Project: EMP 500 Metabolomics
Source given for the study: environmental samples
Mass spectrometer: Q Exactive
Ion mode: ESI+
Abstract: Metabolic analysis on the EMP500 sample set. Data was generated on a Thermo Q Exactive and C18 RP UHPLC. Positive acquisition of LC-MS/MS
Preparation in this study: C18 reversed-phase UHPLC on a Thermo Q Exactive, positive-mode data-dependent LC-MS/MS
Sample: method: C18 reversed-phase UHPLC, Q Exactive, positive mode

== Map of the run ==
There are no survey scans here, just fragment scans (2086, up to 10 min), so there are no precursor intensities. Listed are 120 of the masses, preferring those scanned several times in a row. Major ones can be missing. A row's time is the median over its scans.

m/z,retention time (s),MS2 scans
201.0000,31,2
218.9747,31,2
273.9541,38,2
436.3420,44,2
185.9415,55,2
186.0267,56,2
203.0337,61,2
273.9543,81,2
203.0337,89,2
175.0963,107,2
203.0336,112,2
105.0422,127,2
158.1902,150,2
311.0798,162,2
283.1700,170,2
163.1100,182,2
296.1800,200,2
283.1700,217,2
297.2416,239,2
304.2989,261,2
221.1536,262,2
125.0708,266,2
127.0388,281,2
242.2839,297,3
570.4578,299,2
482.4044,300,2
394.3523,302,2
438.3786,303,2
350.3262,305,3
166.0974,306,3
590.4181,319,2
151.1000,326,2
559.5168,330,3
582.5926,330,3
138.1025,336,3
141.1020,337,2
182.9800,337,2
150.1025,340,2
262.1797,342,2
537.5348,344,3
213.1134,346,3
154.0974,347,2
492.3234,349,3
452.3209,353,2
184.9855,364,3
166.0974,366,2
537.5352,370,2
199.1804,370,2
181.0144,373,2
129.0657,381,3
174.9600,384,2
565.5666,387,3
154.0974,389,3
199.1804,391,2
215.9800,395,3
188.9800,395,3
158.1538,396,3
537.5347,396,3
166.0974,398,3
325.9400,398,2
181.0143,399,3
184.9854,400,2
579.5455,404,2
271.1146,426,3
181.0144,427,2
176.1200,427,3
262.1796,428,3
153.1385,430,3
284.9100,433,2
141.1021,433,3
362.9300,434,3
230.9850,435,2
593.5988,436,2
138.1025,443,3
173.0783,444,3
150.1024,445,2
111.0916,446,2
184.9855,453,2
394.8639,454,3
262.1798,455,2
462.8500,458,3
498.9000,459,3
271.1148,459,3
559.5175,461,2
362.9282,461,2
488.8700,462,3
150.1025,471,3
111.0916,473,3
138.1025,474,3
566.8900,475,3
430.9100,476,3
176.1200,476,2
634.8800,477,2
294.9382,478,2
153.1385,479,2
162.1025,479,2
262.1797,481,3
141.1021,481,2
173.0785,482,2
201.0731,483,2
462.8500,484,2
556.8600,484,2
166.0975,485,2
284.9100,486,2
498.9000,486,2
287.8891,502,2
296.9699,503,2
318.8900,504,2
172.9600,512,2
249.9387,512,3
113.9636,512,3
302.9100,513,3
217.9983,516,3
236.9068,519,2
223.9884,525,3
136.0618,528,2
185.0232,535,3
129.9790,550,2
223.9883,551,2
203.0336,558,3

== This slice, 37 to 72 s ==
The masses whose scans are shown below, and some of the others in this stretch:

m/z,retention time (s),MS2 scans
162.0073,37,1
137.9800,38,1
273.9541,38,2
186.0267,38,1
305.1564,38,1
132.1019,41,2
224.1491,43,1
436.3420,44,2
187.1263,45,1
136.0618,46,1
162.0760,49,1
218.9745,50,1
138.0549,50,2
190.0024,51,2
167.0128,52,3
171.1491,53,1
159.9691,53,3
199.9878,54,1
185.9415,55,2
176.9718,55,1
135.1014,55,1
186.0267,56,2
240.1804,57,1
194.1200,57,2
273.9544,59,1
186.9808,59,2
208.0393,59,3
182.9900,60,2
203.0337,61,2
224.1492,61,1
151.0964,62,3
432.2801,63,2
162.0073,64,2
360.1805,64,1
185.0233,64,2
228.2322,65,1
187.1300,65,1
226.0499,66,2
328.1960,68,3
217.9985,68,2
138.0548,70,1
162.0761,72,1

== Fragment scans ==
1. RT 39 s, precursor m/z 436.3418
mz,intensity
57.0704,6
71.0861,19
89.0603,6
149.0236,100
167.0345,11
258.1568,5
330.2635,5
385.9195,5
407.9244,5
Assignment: C26H46NO4+; most likely C26H42O4 as [M+NH4]+. No structure assigned. Likely class: Benzene and substituted derivatives.
Peak formulas, by exact mass:
  57.0704: C4H9+
  71.0861: C5H11+
  149.0236: C8H5O3+
  167.0345: C8H7O4+
  330.2635: C18H36NO4+
Structure candidates for C26H42O4 [M+NH4]+, most likely first:
  11% Dinonyl phthalate, CCCCCCCCCOC(=O)c1ccccc1C(=O)OCCCCCCCCC
  5% Octyl decyl phthalate, CCCCCCCCCCOC(=O)c1ccccc1C(=O)OCCCCCCCC
  4% 1-O-heptyl 2-O-undecyl benzene-1,2-dicarboxylate, CCCCCCCCCCCOC(=O)c1ccccc1C(=O)OCCCCCCC
  3% bis(2-ethylheptyl) benzene-1,2-dicarboxylate, CCCCCC(CC)COC(=O)c1ccccc1C(=O)OCC(CC)CCCCC
  77% something else

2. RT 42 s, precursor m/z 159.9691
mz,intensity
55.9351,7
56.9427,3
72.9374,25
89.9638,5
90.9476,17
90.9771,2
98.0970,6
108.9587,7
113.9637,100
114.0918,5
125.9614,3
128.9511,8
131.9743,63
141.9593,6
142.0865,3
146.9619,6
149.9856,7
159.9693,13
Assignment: Likely inorganic or metal-containing ion.

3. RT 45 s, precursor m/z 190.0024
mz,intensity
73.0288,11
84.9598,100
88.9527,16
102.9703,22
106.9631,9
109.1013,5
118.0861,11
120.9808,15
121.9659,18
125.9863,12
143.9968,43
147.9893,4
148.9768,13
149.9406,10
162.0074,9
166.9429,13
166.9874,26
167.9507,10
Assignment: Likely inorganic or metal-containing ion.

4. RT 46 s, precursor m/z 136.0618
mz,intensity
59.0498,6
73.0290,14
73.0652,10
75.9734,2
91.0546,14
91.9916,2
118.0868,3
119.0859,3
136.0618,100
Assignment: Tentative composition C5H6N5+. This scan alone may not settle the call.

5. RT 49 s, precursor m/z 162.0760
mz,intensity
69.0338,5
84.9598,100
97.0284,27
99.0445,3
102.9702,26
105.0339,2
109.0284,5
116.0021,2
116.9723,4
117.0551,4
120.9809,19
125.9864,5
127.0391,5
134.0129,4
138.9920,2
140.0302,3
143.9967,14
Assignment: Tentative composition C6H12NO4+. Much of the strong signal is not assigned to this ion.

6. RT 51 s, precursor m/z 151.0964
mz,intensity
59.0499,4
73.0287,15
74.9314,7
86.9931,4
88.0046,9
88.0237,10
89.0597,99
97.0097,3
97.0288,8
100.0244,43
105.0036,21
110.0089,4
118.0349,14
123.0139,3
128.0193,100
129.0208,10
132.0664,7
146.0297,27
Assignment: C6H15O4+; most likely C6H14O4 as [M+H]+. No structure assigned. Much of the strong signal is not assigned to this ion.

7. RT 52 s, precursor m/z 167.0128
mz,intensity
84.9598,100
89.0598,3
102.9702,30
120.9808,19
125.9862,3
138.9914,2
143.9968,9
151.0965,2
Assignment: Likely inorganic or metal-containing ion.

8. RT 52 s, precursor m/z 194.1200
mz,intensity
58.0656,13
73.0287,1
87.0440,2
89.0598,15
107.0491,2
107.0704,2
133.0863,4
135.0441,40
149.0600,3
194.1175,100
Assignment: C11H16NO2+; most likely C11H15NO2 as [M+H]+. No structure assigned.
Peak formulas, by exact mass:
  58.0656: C3H8N+
  87.0440: C4H7O2+
  107.0491: C7H7O+
  135.0441: C8H7O2+
  149.0600: C9H9O2+
  194.1175: C11H16NO2+ precursor
Structure candidates for C11H15NO2 [M+H]+, most likely first:
  20% Butyl 4-aminobenzoate, CCCCOC(=O)c1ccc(N)cc1
  4% pentyl pyridine-4-carboxylate, CCCCCOC(=O)c1ccncc1
  76% something else

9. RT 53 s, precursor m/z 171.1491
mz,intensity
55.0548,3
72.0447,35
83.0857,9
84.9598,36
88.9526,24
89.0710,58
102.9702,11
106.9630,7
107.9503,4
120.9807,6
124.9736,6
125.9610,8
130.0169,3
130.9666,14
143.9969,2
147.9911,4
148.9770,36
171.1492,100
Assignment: C9H19N2O+; most likely C9H18N2O as [M+H]+. No structure assigned.

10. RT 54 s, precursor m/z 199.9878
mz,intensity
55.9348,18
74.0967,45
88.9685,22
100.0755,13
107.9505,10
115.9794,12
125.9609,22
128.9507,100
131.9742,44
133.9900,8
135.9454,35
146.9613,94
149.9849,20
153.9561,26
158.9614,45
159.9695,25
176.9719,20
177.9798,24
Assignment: Likely inorganic or metal-containing ion.

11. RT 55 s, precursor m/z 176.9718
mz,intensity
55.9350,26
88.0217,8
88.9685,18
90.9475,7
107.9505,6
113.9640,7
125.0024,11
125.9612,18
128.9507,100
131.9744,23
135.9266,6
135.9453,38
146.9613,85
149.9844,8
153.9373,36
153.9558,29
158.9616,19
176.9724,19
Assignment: Likely inorganic or metal-containing ion.

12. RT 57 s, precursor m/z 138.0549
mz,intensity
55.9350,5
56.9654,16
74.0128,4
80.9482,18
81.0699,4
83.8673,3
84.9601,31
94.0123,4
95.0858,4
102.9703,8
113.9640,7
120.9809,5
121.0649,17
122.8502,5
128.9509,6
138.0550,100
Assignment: Tentative composition C7H8NO2+.

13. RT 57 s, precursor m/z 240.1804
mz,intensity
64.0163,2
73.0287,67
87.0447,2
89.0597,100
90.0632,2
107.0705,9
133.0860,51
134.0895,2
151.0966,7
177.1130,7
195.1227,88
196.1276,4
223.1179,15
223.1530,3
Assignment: [M+NH4]+ of C10H22O5; best candidate, uncertain: 3,6,9,12-Tetraoxatetradecan-1-ol, CCOCCOCCOCCOCCO. Likely class: Organooxygen compounds.
Peak formulas, by exact mass:
  73.0287: C3H5O2+
  89.0597: C4H9O2+
  107.0705: C4H11O3+
  151.0966: C6H15O4+
  177.1130: C8H17O4+
  195.1227: C8H19O5+
Structure candidates for C10H22O5 [M+NH4]+, most likely first:
  54% 3,6,9,12-Tetraoxatetradecan-1-ol, CCOCCOCCOCCOCCO
  46% something else

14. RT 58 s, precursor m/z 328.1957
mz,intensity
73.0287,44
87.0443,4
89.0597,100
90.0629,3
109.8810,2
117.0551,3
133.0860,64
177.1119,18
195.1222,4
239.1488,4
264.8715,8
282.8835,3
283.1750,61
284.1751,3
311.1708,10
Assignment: Likely O=COCCOCCOCCOCCOCCOCCO (C13H26O8, [M+NH4]+). Likely class: Carboxylic acids and derivatives.
Peak formulas, by exact mass:
  73.0287: C3H5O2+
  87.0443: C4H7O2+
  89.0597: C4H9O2+
  133.0860: C6H13O3+
  177.1119: C8H17O4+
  195.1222: C8H19O5+
  239.1488: C10H23O6+
  283.1750: C12H27O7+
  311.1708: C13H27O8+
Structure candidates for C13H26O8 [M+NH4]+, most likely first:
  75% O=COCCOCCOCCOCCOCCOCCO
  25% something else

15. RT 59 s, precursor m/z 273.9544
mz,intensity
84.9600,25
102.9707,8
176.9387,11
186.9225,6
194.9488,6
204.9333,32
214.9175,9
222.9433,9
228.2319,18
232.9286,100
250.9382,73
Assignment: Likely inorganic or metal-containing ion.

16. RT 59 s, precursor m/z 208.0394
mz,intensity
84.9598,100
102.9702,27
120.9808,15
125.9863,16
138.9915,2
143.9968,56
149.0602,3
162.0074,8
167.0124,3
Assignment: Likely calcium adduct ion: CaC7H10N3O2+.

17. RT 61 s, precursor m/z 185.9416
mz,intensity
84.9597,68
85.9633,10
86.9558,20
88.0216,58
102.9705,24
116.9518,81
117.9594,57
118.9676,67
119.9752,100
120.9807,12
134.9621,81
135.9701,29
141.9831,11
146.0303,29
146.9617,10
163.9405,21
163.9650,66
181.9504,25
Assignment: Likely inorganic or metal-containing ion.

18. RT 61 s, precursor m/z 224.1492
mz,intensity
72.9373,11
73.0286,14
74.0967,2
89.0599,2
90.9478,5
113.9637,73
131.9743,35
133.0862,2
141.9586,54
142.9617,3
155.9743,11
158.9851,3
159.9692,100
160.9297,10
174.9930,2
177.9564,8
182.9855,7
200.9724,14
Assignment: Likely inorganic or metal-containing ion. This scan alone may not settle the call.

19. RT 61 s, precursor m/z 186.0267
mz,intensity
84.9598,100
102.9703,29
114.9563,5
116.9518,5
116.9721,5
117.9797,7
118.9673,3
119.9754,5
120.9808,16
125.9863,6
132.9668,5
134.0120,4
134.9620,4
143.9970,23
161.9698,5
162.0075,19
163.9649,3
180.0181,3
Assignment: Likely inorganic or metal-containing ion.

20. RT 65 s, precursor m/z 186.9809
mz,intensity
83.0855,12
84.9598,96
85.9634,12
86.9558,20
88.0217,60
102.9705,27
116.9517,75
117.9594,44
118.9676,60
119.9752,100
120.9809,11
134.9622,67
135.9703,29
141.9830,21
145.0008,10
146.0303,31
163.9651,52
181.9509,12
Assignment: Likely inorganic or metal-containing ion.

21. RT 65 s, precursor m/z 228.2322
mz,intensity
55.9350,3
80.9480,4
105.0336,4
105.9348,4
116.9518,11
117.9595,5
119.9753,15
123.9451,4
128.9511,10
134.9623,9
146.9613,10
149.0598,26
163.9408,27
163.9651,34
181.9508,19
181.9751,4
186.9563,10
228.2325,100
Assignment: Likely inorganic or metal-containing ion.

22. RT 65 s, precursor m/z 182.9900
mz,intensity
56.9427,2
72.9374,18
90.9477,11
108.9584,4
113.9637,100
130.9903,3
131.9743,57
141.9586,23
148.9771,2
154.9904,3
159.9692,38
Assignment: Likely inorganic or metal-containing ion.

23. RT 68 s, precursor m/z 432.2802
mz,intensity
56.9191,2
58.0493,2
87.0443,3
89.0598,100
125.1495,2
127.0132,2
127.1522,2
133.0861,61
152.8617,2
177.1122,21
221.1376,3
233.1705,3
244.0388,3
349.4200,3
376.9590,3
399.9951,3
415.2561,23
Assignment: Likely Nonaethylene glycol, OCCOCCOCCOCCOCCOCCOCCOCCOCCO (C18H38O10, [M+NH4]+). Likely class: Organooxygen compounds.
Peak formulas, by exact mass:
  89.0598: C4H9O2+
  133.0861: C6H13O3+
  177.1122: C8H17O4+
Structure candidates for C18H38O10 [M+NH4]+, most likely first:
  87% Nonaethylene glycol, OCCOCCOCCOCCOCCOCCOCCOCCOCCO
  13% something else

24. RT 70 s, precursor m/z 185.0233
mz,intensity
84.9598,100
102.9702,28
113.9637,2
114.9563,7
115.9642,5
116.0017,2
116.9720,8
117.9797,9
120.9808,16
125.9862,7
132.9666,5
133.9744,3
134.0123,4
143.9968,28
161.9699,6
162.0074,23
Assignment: Likely calcium adduct ion: CaC5H9N2O3+.

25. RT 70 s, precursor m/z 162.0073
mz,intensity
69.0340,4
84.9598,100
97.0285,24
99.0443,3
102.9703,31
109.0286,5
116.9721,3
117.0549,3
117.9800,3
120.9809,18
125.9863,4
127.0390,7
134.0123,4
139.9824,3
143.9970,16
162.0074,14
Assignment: Likely calcium adduct ion: CaC3H8NO4+.

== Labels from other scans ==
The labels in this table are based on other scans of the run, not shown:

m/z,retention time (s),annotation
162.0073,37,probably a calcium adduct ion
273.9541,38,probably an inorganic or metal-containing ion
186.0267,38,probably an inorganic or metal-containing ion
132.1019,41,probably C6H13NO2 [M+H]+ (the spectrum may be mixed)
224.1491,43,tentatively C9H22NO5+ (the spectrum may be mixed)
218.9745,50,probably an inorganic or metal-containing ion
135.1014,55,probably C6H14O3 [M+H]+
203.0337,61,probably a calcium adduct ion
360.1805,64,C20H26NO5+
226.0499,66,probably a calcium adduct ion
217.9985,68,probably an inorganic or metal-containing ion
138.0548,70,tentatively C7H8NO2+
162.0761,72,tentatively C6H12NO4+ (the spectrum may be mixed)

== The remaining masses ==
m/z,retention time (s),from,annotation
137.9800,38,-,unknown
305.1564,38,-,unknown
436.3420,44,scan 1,probably C26H42O4 [M+NH4]+
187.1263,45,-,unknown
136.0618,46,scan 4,tentatively C5H6N5+
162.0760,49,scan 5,tentatively C6H12NO4+ (the spectrum may be mixed)
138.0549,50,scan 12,tentatively C7H8NO2+
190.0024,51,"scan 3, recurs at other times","probably an inorganic or metal-containing ion (perhaps background, or a peak's tail)"
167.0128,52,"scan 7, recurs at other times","probably an inorganic or metal-containing ion (perhaps background, or a peak's tail)"
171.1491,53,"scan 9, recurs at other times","probably C9H18N2O [M+H]+ (perhaps background, or a peak's tail)"
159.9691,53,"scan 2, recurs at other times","probably an inorganic or metal-containing ion (perhaps background, or a peak's tail)"
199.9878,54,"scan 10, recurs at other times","probably an inorganic or metal-containing ion (perhaps background, or a peak's tail)"
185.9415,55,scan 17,probably an inorganic or metal-containing ion
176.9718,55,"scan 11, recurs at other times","probably an inorganic or metal-containing ion (perhaps background, or a peak's tail)"
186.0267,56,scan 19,probably an inorganic or metal-containing ion
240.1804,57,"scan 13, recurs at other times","tentatively 3,6,9,12-Tetraoxatetradecan-1-ol, C10H22O5 [M+NH4]+, usually a lab contaminant (perhaps background, or a peak's tail)"
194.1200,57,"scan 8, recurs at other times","probably C11H15NO2 [M+H]+ (perhaps background, or a peak's tail)"
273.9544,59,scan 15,probably an inorganic or metal-containing ion
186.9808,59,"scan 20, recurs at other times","probably an inorganic or metal-containing ion (perhaps background, or a peak's tail)"
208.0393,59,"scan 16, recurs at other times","probably a calcium adduct ion (perhaps background, or a peak's tail)"
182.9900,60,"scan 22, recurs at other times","probably an inorganic or metal-containing ion (perhaps background, or a peak's tail)"
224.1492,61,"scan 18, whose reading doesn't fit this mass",unknown
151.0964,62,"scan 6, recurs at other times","probably C6H14O4 [M+H]+ (the spectrum may be mixed) (perhaps background, or a peak's tail)"
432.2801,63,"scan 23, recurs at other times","likely Nonaethylene glycol, C18H38O10 [M+NH4]+, usually a lab contaminant (perhaps background, or a peak's tail)"
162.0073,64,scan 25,probably a calcium adduct ion
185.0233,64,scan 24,probably a calcium adduct ion
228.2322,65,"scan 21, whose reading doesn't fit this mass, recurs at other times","unknown (perhaps background, or a peak's tail)"
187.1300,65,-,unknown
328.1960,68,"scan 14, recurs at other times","likely O=COCCOCCOCCOCCOCCOCCO, C13H26O8 [M+NH4]+, usually a lab contaminant (perhaps background, or a peak's tail)"